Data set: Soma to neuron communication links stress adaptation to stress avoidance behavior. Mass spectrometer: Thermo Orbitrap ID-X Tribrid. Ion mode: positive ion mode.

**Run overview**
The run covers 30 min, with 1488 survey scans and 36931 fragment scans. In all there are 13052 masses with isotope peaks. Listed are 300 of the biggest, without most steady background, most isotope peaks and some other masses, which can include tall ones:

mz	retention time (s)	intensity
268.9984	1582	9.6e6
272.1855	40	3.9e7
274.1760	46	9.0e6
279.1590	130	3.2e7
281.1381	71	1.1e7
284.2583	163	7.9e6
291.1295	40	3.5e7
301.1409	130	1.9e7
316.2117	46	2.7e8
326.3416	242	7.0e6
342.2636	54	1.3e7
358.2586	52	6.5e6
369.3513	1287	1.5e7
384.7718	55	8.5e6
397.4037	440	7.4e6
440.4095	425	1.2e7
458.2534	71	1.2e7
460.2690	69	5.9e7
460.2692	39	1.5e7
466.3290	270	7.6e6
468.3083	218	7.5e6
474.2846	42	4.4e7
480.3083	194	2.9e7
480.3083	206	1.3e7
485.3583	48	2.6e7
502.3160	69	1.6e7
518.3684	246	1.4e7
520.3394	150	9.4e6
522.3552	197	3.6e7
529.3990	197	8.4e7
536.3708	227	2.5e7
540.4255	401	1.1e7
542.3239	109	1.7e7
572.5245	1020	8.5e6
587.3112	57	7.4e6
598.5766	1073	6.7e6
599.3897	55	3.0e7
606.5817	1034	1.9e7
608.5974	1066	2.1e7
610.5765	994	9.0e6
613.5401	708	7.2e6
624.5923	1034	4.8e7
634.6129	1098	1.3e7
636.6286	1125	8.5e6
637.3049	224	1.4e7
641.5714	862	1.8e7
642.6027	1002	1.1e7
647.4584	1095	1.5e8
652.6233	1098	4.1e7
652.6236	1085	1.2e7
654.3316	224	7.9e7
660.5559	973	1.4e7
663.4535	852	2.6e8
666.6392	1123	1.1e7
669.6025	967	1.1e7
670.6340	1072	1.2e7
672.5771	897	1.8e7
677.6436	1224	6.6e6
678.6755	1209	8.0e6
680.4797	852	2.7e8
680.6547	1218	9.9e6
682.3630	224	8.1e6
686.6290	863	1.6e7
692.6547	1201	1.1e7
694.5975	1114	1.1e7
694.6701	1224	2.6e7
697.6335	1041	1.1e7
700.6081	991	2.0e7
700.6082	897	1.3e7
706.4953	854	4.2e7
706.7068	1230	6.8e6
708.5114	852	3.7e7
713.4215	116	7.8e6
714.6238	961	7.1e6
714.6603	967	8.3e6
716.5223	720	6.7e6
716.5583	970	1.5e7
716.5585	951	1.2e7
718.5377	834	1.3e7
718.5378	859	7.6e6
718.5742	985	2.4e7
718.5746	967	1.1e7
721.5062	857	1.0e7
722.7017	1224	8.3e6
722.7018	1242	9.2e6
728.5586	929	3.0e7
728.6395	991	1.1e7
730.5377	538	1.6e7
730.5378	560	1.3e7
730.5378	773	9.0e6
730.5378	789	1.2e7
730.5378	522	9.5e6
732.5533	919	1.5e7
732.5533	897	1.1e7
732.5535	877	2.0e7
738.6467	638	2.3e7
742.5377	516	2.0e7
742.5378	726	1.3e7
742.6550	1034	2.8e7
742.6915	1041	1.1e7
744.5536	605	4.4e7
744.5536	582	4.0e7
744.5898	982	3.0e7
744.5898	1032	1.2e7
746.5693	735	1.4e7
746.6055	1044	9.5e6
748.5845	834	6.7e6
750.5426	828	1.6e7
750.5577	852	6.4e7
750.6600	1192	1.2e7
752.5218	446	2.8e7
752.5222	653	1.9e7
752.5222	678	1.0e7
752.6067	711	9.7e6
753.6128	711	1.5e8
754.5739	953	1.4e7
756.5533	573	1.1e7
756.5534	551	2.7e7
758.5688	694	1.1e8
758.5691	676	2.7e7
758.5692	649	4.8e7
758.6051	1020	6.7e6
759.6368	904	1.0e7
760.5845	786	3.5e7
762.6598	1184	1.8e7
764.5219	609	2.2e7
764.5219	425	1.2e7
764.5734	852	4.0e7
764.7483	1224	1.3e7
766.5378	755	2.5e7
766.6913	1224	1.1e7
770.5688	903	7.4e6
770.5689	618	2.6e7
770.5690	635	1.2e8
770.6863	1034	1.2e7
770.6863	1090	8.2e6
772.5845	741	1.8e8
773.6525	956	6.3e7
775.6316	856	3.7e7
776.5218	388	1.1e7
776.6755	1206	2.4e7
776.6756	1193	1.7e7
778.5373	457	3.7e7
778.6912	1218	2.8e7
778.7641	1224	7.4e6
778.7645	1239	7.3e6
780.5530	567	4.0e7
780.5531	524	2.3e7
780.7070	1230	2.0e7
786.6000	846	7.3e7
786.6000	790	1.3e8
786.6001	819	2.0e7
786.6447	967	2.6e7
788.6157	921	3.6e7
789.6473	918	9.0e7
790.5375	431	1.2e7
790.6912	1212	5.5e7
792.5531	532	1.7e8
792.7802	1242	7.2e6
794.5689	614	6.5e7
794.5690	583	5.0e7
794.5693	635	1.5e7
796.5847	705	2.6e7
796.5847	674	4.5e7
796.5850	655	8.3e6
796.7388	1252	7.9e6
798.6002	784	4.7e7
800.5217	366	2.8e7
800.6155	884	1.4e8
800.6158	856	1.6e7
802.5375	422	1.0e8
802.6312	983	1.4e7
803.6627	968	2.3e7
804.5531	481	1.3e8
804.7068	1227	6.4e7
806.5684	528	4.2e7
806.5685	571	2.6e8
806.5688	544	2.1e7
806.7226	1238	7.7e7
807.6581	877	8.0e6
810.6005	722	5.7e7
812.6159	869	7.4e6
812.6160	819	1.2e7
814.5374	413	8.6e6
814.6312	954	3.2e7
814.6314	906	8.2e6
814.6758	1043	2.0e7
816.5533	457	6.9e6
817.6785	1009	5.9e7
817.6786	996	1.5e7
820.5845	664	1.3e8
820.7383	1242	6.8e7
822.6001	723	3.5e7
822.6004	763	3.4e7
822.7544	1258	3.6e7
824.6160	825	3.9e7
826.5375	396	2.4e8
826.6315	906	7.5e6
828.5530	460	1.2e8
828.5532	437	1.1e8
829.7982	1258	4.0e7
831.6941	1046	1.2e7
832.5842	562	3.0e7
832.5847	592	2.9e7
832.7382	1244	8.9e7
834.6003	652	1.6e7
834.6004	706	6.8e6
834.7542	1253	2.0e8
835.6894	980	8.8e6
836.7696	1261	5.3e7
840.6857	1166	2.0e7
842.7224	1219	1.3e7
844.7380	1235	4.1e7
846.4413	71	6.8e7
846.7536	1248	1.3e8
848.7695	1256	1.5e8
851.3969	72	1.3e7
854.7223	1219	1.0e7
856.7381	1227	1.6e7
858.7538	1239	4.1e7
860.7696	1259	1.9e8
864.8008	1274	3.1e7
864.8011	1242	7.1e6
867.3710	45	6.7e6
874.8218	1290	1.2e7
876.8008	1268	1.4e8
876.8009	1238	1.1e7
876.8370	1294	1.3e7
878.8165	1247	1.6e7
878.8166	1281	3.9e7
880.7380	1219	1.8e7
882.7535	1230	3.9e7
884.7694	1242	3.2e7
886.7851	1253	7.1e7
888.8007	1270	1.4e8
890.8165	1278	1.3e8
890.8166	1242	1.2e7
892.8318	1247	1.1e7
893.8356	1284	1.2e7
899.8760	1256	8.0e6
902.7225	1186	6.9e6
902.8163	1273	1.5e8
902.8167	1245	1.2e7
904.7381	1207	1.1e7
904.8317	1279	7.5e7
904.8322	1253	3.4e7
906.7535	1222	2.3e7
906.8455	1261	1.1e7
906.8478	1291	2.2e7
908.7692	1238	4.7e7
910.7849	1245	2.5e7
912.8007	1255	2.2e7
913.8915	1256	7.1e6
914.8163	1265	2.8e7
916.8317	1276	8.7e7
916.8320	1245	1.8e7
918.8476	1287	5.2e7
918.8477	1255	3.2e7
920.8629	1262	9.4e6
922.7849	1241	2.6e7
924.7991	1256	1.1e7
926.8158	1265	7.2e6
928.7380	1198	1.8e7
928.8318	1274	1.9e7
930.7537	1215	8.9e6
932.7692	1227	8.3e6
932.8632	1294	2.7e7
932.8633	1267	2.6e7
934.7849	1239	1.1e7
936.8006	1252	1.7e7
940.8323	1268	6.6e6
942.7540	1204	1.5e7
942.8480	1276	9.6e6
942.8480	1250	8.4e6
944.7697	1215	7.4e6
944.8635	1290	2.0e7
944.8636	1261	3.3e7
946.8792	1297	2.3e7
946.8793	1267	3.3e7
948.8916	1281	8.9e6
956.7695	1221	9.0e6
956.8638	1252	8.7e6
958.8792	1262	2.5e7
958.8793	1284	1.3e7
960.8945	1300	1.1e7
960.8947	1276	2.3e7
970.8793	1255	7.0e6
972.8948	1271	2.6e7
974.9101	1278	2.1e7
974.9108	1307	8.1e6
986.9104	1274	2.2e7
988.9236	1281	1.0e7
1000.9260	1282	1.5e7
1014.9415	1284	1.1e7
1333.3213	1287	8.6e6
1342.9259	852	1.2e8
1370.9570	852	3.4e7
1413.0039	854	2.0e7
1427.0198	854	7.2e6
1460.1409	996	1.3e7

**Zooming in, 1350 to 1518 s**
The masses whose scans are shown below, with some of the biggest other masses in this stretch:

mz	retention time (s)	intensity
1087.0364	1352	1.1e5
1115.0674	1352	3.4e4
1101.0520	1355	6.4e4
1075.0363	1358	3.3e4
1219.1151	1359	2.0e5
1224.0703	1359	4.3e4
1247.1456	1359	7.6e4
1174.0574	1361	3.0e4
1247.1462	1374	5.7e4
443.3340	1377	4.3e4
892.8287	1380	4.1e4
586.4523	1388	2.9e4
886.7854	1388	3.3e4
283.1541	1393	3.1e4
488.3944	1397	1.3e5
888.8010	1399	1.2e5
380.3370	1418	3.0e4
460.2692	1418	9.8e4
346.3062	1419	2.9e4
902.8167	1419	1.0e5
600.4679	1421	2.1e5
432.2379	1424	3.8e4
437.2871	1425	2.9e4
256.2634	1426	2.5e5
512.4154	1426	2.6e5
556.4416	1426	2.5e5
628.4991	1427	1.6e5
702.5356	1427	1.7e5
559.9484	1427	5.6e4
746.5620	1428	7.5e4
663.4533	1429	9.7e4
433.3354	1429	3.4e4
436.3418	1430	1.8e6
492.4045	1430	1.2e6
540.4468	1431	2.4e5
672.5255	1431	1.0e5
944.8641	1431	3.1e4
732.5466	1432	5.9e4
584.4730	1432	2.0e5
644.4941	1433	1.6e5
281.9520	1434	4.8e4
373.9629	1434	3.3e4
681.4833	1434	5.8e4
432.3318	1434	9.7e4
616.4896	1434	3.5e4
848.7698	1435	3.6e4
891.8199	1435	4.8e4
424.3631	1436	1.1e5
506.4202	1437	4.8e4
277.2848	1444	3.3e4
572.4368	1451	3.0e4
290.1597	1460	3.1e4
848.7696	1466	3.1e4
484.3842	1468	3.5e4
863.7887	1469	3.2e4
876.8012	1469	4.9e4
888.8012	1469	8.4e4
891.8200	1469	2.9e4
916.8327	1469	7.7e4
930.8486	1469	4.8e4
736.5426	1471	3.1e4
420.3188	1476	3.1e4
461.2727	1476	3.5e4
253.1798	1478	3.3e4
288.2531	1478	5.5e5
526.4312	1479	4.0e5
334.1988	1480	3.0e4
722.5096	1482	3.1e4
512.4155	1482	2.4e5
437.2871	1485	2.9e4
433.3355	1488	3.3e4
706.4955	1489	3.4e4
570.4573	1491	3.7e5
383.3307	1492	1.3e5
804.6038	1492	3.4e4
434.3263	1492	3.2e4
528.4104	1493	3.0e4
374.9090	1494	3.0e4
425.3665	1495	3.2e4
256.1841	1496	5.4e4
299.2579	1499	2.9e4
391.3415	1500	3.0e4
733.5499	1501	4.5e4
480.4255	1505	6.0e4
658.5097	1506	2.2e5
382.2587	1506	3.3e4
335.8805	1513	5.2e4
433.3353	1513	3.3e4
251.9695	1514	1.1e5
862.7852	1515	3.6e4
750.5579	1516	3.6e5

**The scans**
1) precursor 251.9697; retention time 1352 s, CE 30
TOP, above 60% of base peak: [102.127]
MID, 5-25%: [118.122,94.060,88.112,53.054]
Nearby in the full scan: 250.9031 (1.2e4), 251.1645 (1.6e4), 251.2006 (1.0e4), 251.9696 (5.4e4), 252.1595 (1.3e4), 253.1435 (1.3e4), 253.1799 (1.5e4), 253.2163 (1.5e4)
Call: Not annotated. The spectrum may be mixed.

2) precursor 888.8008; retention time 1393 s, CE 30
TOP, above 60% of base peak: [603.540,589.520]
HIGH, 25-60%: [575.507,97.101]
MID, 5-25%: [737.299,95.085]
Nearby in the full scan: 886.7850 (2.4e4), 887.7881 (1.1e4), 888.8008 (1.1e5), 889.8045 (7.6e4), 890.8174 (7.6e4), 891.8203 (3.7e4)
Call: Composition C56H106NO6+; not identified further. Estimated probability 1.00. Likely class: Glycerolipids.
Peak assignments: 95.085 C7H11+; 97.101 C7H13+

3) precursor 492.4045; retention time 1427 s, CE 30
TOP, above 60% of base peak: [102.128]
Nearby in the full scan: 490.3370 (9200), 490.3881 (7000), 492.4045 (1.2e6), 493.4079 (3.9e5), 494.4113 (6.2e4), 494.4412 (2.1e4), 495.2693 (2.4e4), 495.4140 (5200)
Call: Ion formula probably C30H54NO4+. Estimated probability 0.64.
Peak assignments: 102.128 C6H16N+

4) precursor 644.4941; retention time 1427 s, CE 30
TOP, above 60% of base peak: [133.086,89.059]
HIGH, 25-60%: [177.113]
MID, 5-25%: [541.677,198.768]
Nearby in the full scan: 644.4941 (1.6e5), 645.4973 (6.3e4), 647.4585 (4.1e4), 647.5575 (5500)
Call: [M+NH4]+ of C32H66O11; a weak lead is CCCCCCCCCCCCOCCOCCOCCOCCOCCOCCOCCOCCOCCOCCO or something close to it. Estimated probability 0.52. Likely class: Organooxygen compounds.
Peak assignments: 89.059 C4H9O2+; 133.086 C6H13O3+

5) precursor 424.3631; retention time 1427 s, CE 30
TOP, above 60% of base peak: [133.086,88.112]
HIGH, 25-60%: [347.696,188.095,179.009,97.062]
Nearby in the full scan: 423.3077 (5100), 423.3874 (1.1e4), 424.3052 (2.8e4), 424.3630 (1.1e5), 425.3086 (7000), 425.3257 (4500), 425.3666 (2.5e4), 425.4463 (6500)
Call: Ion formula probably C22H50NO6+. Some main peaks are unassigned, so the spectrum may be mixed.

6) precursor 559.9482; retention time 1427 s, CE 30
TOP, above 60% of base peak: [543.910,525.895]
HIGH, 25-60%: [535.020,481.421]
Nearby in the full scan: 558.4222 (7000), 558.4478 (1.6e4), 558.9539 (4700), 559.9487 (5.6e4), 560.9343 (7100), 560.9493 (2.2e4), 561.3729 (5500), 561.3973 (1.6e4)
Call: Reads as inorganic or metal-containing ion. Estimated probability 0.65.

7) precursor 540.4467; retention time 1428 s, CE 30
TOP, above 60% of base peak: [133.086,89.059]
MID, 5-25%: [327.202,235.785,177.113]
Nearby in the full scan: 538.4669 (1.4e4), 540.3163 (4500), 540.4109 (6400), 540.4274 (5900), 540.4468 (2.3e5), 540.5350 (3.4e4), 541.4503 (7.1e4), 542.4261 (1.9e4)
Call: [M+NH4]+ of C28H58O8; a weak lead is CCCCCCCCCCCCCCOCCOCCOCCOCCOCCOCCOCCO or something close to it. Estimated probability 0.60. Likely class: Organooxygen compounds.

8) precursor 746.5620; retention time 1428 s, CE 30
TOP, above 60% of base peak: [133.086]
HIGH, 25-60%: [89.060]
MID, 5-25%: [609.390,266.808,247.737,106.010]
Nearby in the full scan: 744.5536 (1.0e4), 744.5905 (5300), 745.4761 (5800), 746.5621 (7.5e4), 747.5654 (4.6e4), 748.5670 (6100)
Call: Ion formula probably C37H80NO13+. Estimated probability 0.69.
Peak assignments: 89.060 C4H9O2+; 133.086 C6H13O3+
Candidates for C37H76O13 [M+NH4]+, with the chance of each: CCCCCCCCCCCCCOCCOCCOCCOCCOCCOCCOCCOCCOCCOCCOCCOCCO: 0.16; CC(C)CCCCCCCCCCOCCOCCOCCOCCOCCOCCOCCOCCOCCOCCOCCOCCO: 0.03; not listed: 0.81

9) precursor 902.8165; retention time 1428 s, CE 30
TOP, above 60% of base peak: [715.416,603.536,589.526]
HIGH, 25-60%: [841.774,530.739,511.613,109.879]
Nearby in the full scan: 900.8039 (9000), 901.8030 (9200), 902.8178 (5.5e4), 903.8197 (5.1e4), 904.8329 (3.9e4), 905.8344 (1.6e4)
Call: Composition C57H108NO6+; not identified further.

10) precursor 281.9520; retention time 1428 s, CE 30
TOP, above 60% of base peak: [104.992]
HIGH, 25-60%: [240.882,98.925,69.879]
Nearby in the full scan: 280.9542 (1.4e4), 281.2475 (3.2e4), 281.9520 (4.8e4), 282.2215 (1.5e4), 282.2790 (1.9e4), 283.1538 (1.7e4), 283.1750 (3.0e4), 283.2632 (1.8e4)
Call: Reads as inorganic or metal-containing ion. Estimated probability 0.65. The spectrum may be mixed.

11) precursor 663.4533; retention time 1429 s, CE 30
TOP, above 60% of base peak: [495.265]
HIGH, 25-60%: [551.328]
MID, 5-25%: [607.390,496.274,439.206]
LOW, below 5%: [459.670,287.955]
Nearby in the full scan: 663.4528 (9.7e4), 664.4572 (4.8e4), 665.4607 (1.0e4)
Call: Likely Tris(2,4-di-tert-butylphenyl)phosphate, CC(C)(C)c1ccc(OP(=O)(Oc2ccc(C(C)(C)C)cc2C(C)(C)C)Oc2ccc(C(C)(C)C)cc2C(C)(C)C)c(C(C)(C)C)c1 (C42H63O4P, [M+H]+). Estimated probability 0.80. Likely class: Organic phosphoric acids and derivatives.
Peak assignments: 495.265 C30H40O4P+ (C12H24 lost); 551.328 C34H48O4P+ (C8H16 lost); 607.390 C38H56O4P+ (C4H8 lost)
Candidates for C42H63O4P [M+H]+, with the chance of each: Tris(2,4-di-tert-butylphenyl)phosphate, CC(C)(C)c1ccc(OP(=O)(Oc2ccc(C(C)(C)C)cc2C(C)(C)C)Oc2ccc(C(C)(C)C)cc2C(C)(C)C)c(C(C)(C)C)c1: 0.80; tris(3,5-ditert-butylphenyl) phosphate, CC(C)(C)c1cc(OP(=O)(Oc2cc(C(C)(C)C)cc(C(C)(C)C)c2)Oc2cc(C(C)(C)C)cc(C(C)(C)C)c2)cc(C(C)(C)C)c1: 0.04; not listed: 0.16

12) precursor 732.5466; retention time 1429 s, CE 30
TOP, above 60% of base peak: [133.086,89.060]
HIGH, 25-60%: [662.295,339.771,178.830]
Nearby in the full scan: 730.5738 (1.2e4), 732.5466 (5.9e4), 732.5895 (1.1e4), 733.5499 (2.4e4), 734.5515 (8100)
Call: Ion C36H78NO13+, likely [M+NH4]+ of C36H74O13; structure open. Estimated probability 0.72.
Peak assignments: 89.060 C4H9O2+; 133.086 C6H13O3+
Candidates for C36H74O13 [M+NH4]+, with the chance of each: CCCCCCCCCCCCOCCOCCOCCOCCOCCOCCOCCOCCOCCOCCOCCOCCO: 0.26; CCCCCCCOCCOCCOCCOCCOCCOCCOCCOCCOCCOCCOCCOCCOCCCCC: 0.03; not listed: 0.71

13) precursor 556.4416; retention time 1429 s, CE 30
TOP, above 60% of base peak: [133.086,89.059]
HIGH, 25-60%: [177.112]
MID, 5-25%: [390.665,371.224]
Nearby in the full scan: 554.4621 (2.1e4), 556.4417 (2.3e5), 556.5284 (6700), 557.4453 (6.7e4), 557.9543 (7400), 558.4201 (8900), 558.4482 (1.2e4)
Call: [M+NH4]+ of C28H58O9; probably Octaethylene glycol monododecyl ether, CCCCCCCCCCCCOCCOCCOCCOCCOCCOCCOCCOCCO or a near isomer. Estimated probability 0.75. Likely class: Organooxygen compounds.
Peak assignments: 89.059 C4H9O2+; 133.086 C6H13O3+; 177.112 C8H17O4+

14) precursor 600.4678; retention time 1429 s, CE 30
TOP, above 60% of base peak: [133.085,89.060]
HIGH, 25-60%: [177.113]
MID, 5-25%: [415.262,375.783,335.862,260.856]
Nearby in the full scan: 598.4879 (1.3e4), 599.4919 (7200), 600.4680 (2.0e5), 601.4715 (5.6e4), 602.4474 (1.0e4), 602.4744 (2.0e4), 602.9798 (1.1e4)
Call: [M+NH4]+ of C30H62O10; a weak lead is Polidocanol, CCCCCCCCCCCCOCCOCCOCCOCCOCCOCCOCCOCCOCCO or something close to it. This scan alone may not settle the call. Estimated probability 0.57.
Peak assignments: 89.060 C4H9O2+; 133.085 C6H13O3+

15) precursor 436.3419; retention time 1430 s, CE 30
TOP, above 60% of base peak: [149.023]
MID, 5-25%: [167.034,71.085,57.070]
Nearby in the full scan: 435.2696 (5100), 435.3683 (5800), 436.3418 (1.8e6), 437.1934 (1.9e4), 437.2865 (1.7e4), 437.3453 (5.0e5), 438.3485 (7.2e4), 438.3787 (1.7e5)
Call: Ion C26H46NO4+, likely [M+NH4]+ of C26H42O4; structure open. Estimated probability 0.93. Likely class: Benzene and substituted derivatives.
Peak assignments: 57.070 C4H9+; 71.085 C5H11+; 149.023 C8H5O3+; 167.034 C8H7O4+
Candidates for C26H42O4 [M+NH4]+, with the chance of each: Dinonyl phthalate, CCCCCCCCCOC(=O)c1ccccc1C(=O)OCCCCCCCCC: 0.11; Octyl decyl phthalate, CCCCCCCCCCOC(=O)c1ccccc1C(=O)OCCCCCCCC: 0.05; 1-O-heptyl 2-O-undecyl benzene-1,2-dicarboxylate, CCCCCCCCCCCOC(=O)c1ccccc1C(=O)OCCCCCCC: 0.04; bis(2-ethylheptyl) benzene-1,2-dicarboxylate, CCCCCC(CC)COC(=O)c1ccccc1C(=O)OCC(CC)CCCCC: 0.03; not listed: 0.77

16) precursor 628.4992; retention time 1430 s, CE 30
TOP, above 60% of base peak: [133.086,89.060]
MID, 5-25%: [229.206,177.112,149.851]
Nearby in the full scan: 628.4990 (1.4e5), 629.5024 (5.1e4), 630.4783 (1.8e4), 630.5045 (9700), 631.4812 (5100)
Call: Ion C32H70NO10+, likely [M+NH4]+ of C32H66O10; structure open. Estimated probability 0.72. Likely class: Organooxygen compounds.
Peak assignments: 89.060 C4H9O2+; 133.086 C6H13O3+; 177.112 C8H17O4+
Candidates for C32H66O10 [M+NH4]+, with the chance of each: CCCCCCCCCCCCCCOCCOCCOCCOCCOCCOCCOCCOCCOCCO: 0.29; CCCCCCCCOCCOCCOCCOCCOCCOCCOCCOCCOCCOCCCCCC: 0.08; CCCCCCCOCCOCCOCCOCCOCCOCCOCCOCCOCCOCCCCCCC: 0.07; not listed: 0.56

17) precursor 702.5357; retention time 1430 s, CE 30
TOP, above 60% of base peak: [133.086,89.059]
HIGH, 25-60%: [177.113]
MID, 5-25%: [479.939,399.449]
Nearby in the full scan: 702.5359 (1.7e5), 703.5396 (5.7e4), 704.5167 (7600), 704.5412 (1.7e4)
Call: Ion C35H76NO12+, likely [M+NH4]+ of C35H72O12; structure open. Estimated probability 0.81.
Peak assignments: 89.059 C4H9O2+; 133.086 C6H13O3+; 177.113 C8H17O4+
Candidates for C35H72O12 [M+NH4]+, with the chance of each: CCCCCCCCCCCCCOCCOCCOCCOCCOCCOCCOCCOCCOCCOCCOCCO: 0.49; CC(C)CCCCCCCCCCOCCOCCOCCOCCOCCOCCOCCOCCOCCOCCOCCO: 0.03; not listed: 0.48

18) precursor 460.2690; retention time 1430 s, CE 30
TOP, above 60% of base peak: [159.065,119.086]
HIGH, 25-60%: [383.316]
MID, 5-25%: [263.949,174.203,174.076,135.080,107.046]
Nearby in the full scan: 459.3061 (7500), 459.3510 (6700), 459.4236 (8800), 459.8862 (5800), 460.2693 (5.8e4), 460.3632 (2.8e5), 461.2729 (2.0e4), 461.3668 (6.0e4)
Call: Fragments with one fitting formula: 174.076 C7H12NO4+, 159.065 C7H11O4+, 135.080 C9H11O+, 119.086 C9H11+. The spectrum may be mixed.

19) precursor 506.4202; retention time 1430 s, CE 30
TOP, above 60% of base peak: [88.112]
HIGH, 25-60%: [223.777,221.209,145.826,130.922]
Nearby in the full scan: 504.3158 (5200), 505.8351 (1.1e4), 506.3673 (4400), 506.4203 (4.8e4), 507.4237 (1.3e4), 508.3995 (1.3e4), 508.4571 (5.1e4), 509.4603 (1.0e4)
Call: Ion formula probably C31H56NO4+. Some main peaks are unassigned, so the spectrum may be mixed.

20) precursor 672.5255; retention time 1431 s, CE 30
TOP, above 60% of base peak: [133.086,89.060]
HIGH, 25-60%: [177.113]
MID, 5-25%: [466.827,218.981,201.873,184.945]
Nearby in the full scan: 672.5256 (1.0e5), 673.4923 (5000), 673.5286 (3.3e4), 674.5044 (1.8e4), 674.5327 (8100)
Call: [M+NH4]+ of C34H70O11; a weak lead is CCCCCCCCCCCCCCOCCOCCOCCOCCOCCOCCOCCOCCOCCOCCO or something close to it. This scan alone may not settle the call. Estimated probability 0.50.
Peak assignments: 89.060 C4H9O2+; 133.086 C6H13O3+
Candidates for C34H70O11 [M+NH4]+, with the chance of each: CCCCCCCCCCCCCCOCCOCCOCCOCCOCCOCCOCCOCCOCCOCCO: 0.20; CCCCCCCOCCOCCOCCOCCOCCOCCOCCOCCOCCOCCOCCCCCCC: 0.03; CCCCCCCCOCCOCCOCCOCCOCCOCCOCCOCCOCCOCCOCCCCCC: 0.03; not listed: 0.74

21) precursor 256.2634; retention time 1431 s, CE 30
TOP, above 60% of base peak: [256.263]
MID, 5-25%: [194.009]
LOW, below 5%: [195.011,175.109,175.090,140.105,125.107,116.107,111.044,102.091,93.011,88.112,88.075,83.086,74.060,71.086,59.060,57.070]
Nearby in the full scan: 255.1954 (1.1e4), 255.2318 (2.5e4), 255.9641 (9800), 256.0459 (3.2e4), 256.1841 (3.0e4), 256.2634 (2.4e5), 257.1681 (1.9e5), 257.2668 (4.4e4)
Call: Ion formula probably C16H34NO+.

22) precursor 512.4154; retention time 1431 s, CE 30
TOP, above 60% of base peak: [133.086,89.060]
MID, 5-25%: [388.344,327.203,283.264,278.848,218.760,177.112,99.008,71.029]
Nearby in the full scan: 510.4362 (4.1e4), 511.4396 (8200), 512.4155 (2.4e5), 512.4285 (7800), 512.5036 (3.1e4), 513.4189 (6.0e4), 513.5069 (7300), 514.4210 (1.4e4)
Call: Ion formula probably C26H58NO8+. This spectrum alone may not be enough to confirm it. Estimated probability 0.83.
Peak assignments: 89.060 C4H9O2+; 99.008 C4H3O3+; 133.086 C6H13O3+; 177.112 C8H17O4+
Candidates for C26H54O8 [M+NH4]+, with the chance of each: Dodecylheptaglycol, CCCCCCCCCCCCOCCOCCOCCOCCOCCOCCOCCO: 0.44; not listed: 0.56

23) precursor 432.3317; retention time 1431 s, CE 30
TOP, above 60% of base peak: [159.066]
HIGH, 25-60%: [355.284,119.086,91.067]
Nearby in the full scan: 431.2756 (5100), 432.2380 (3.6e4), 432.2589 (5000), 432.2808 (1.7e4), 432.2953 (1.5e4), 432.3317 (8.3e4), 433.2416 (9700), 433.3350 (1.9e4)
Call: Ion formula probably C23H46NO6+.
Peak assignments: 119.086 C9H11+; 159.066 C7H11O4+; 355.284 C21H39O4+ (C2H7NO2 lost)

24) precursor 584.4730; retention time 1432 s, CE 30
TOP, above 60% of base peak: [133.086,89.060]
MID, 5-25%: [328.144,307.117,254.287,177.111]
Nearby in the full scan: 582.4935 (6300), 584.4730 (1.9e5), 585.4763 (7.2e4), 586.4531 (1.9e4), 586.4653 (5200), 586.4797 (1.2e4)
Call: [M+NH4]+ of C30H62O9; a weak lead is CCCCCCCCCCCCCCOCCOCCOCCOCCOCCOCCOCCOCCO or something close to it. Estimated probability 0.59. Likely class: Organooxygen compounds.
Peak assignments: 89.060 C4H9O2+; 133.086 C6H13O3+; 177.111 C8H17O4+

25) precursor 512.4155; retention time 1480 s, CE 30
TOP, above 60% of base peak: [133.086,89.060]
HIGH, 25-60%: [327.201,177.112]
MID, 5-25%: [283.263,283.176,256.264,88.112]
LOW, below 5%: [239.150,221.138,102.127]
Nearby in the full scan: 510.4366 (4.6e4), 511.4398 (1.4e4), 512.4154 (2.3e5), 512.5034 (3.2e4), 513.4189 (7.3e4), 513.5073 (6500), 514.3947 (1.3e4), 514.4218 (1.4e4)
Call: Ion C26H58NO8+, likely [M+NH4]+ of C26H54O8; structure open. Estimated probability 0.94. Likely class: Organooxygen compounds.
Peak assignments: 89.060 C4H9O2+; 133.086 C6H13O3+; 177.112 C8H17O4+; 256.264 C16H34NO+; 283.176 C12H27O7+; 327.201 C14H31O8+ (C12H27N lost)

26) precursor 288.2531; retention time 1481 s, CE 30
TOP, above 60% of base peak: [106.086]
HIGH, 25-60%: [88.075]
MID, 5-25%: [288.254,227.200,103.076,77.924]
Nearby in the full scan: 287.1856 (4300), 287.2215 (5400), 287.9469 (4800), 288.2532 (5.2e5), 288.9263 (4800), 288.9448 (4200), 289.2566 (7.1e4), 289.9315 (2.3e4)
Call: [M+H]+ of C16H33NO3: Lauryl diethanolamide, CCCCCCCCCCCC(=O)N(CCO)CCO, or an isomer much like it. Estimated probability 0.99. Likely class: Fatty Acyls.
Peak assignments: 88.075 C4H10NO+; 103.076 C5H11O2+ (C11H23NO lost); 106.086 C4H12NO2+ (C12H22O lost); 227.200 C14H27O2+ (C2H7NO lost); 288.254 C16H34NO3+ (precursor)
Candidates for C16H33NO3 [M+H]+, with the chance of each: Lauryl diethanolamide, CCCCCCCCCCCC(=O)N(CCO)CCO: 0.16; not listed: 0.84

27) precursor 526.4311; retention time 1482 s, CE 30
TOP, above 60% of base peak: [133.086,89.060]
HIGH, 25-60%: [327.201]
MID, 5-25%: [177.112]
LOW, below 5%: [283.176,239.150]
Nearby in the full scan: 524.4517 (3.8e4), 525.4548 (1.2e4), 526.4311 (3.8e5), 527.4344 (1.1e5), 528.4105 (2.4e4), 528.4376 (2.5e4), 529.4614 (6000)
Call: Ion C27H60NO8+, likely [M+NH4]+ of C27H56O8; structure open. Estimated probability 0.99.
Peak assignments: 327.201 C14H31O8+ (C13H29N lost)
Candidates for C27H56O8 [M+NH4]+, with the chance of each: CCCCCCCCCCCCCOCCOCCOCCOCCOCCOCCOCCO: 0.19; CCCCCCCCCCCC(C)OCCOCCOCCOCCOCCOCCOCCO (in silico): 0.10; not listed: 0.71

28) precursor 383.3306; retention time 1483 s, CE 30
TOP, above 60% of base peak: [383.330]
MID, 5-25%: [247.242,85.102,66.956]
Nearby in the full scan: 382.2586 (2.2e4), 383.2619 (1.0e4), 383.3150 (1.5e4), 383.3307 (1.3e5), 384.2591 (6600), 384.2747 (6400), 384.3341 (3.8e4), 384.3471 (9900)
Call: Composition C27H43O+; not identified further. Estimated probability 0.90.
Peak assignments: 85.102 C6H13+; 247.242 C18H31+ (C9H12O lost); 383.330 C27H43O+ (precursor)

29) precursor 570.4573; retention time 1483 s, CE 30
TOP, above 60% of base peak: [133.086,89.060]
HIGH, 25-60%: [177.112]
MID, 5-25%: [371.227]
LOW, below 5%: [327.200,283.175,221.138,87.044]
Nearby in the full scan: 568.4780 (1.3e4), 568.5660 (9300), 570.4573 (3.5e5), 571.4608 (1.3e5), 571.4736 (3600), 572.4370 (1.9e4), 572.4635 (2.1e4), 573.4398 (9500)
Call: Ion C29H64NO9+, likely [M+NH4]+ of C29H60O9; structure open. Estimated probability 0.96. Likely class: Organooxygen compounds.
Peak assignments: 87.044 C4H7O2+; 89.060 C4H9O2+; 133.086 C6H13O3+; 177.112 C8H17O4+; 221.138 C10H21O5+; 283.175 C12H27O7+; 327.200 C14H31O8+; 371.227 C16H35O9+ (C13H29N lost)
Candidates for C29H60O9 [M+NH4]+, with the chance of each: CCCCCCCCCCCC(C)OCCOCCOCCOCCOCCOCCOCCOCCO: 0.26; CCCCCCCCCCCCCOCCOCCOCCOCCOCCOCCOCCOCCO: 0.14; CCCCCCCCCCC(CC)OCCOCCOCCOCCOCCOCCOCCOCCO (in silico): 0.04; CCCCCCC(CCCCCC)OCCOCCOCCOCCOCCOCCOCCOCCO (in silico): 0.03; not listed: 0.53

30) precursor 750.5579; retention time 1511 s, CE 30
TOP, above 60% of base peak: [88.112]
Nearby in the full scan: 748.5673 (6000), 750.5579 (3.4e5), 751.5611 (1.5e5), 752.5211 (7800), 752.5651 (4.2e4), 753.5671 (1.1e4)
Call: Ion formula probably C36H80NO14+. Another ion of the same compound would help confirm this. Estimated probability 0.51.
Peak assignments: 88.112 C5H14N+

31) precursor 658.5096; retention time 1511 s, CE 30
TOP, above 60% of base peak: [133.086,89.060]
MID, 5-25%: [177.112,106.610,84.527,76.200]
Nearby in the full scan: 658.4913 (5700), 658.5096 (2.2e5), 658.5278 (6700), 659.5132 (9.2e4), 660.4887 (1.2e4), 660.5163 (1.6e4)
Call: Ion C33H72NO11+, likely [M+NH4]+ of C33H68O11; structure open. Estimated probability 0.84. Likely class: Organooxygen compounds.
Peak assignments: 89.060 C4H9O2+; 133.086 C6H13O3+; 177.112 C8H17O4+
Candidates for C33H68O11 [M+NH4]+, with the chance of each: C13-Alcohol-10-ethoxylate, CCCCCCCCCCCCCOCCOCCOCCOCCOCCOCCOCCOCCOCCOCCO: 0.22; not listed: 0.78

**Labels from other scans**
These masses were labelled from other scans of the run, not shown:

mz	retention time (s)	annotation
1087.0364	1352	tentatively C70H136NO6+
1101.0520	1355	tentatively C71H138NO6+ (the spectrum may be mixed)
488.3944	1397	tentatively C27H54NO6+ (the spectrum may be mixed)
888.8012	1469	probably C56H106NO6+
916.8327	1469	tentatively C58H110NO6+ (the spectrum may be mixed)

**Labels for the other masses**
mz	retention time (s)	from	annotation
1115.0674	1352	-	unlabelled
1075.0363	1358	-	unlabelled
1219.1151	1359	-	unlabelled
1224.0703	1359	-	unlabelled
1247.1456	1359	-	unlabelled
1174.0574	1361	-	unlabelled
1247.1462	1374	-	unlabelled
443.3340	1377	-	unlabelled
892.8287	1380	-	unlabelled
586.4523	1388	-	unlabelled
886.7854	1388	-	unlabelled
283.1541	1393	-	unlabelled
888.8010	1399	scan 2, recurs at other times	C56H106NO6+ (perhaps background, or a peak's tail)
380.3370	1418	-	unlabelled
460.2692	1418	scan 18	unlabelled
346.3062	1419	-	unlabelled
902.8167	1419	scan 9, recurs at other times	probably C57H108NO6+ (perhaps background, or a peak's tail)
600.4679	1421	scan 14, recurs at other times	tentatively Polidocanol or an isomer, C30H62O10 [M+NH4]+, usually a lab contaminant (perhaps background, or a peak's tail)
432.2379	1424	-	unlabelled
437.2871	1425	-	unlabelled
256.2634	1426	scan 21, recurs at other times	tentatively C16H34NO+ (perhaps background, or a peak's tail)
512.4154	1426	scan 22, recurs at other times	tentatively C26H58NO8+ (perhaps background, or a peak's tail)
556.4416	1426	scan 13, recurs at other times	likely Octaethylene glycol monododecyl ether or an isomer, C28H58O9 [M+NH4]+, usually a lab contaminant (perhaps background, or a peak's tail)
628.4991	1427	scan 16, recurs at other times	probably C32H66O10 [M+NH4]+ (perhaps background, or a peak's tail)
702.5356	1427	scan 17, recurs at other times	probably C35H72O12 [M+NH4]+ (perhaps background, or a peak's tail)
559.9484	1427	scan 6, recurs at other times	probably an inorganic or metal-containing ion (perhaps background, or a peak's tail)
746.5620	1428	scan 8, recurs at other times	tentatively C37H80NO13+ (perhaps background, or a peak's tail)
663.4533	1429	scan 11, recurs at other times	likely Tris(2,4-di-tert-butylphenyl)phosphate, C42H63O4P [M+H]+, usually a lab contaminant (perhaps background, or a peak's tail)
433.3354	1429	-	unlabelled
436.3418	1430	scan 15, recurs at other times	probably C26H42O4 [M+NH4]+ (perhaps background, or a peak's tail)
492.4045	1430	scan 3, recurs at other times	tentatively C30H54NO4+ (perhaps background, or a peak's tail)
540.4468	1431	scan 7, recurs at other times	tentatively CCCCCCCCCCCCCCOCCOCCOCCOCCOCCOCCOCCO or an isomer, C28H58O8 [M+NH4]+, usually a lab contaminant (perhaps background, or a peak's tail)
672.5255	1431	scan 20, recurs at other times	tentatively CCCCCCCCCCCCCCOCCOCCOCCOCCOCCOCCOCCOCCOCCOCCO or an isomer, C34H70O11 [M+NH4]+, usually a lab contaminant (perhaps background, or a peak's tail)
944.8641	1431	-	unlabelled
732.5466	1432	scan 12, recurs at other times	probably C36H74O13 [M+NH4]+ (perhaps background, or a peak's tail)
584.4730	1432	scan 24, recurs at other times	tentatively CCCCCCCCCCCCCCOCCOCCOCCOCCOCCOCCOCCOCCO or an isomer, C30H62O9 [M+NH4]+, usually a lab contaminant (perhaps background, or a peak's tail)
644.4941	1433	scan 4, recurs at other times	tentatively CCCCCCCCCCCCOCCOCCOCCOCCOCCOCCOCCOCCOCCOCCO or an isomer, C32H66O11 [M+NH4]+, usually a lab contaminant (perhaps background, or a peak's tail)
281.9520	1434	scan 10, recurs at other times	probably an inorganic or metal-containing ion (perhaps background, or a peak's tail)
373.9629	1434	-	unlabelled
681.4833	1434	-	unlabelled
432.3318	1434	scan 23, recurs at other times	tentatively C23H46NO6+ (perhaps background, or a peak's tail)
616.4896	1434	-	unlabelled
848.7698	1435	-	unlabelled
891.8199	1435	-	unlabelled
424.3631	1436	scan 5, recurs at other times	tentatively C22H50NO6+ (the spectrum may be mixed) (perhaps background, or a peak's tail)
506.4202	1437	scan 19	tentatively C31H56NO4+ (the spectrum may be mixed)
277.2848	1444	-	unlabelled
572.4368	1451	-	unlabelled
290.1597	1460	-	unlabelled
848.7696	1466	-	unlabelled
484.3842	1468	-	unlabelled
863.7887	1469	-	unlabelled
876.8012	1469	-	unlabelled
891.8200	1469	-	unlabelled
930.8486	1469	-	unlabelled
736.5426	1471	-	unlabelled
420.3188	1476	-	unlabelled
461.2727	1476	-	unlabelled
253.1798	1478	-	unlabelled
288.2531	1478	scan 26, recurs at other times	Lauryl diethanolamide or an isomer, C16H33NO3 [M+H]+, usually a lab contaminant (perhaps background, or a peak's tail)
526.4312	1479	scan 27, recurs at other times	probably C27H56O8 [M+NH4]+ (perhaps background, or a peak's tail)
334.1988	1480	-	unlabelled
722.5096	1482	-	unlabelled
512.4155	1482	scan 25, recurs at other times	probably C26H54O8 [M+NH4]+ (perhaps background, or a peak's tail)
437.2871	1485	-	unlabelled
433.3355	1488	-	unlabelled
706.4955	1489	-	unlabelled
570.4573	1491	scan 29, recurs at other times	probably C29H60O9 [M+NH4]+ (perhaps background, or a peak's tail)
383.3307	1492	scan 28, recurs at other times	C27H43O+ (perhaps background, or a peak's tail)
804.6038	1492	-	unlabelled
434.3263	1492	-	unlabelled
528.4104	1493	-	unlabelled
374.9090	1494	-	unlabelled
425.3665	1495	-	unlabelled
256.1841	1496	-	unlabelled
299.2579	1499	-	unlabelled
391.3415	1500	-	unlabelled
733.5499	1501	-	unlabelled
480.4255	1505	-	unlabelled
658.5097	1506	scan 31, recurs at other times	probably C33H68O11 [M+NH4]+ (perhaps background, or a peak's tail)
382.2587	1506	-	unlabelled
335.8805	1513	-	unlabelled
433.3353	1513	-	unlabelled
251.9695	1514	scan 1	unlabelled
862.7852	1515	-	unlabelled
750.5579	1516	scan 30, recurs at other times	tentatively C36H80NO14+ (perhaps background, or a peak's tail)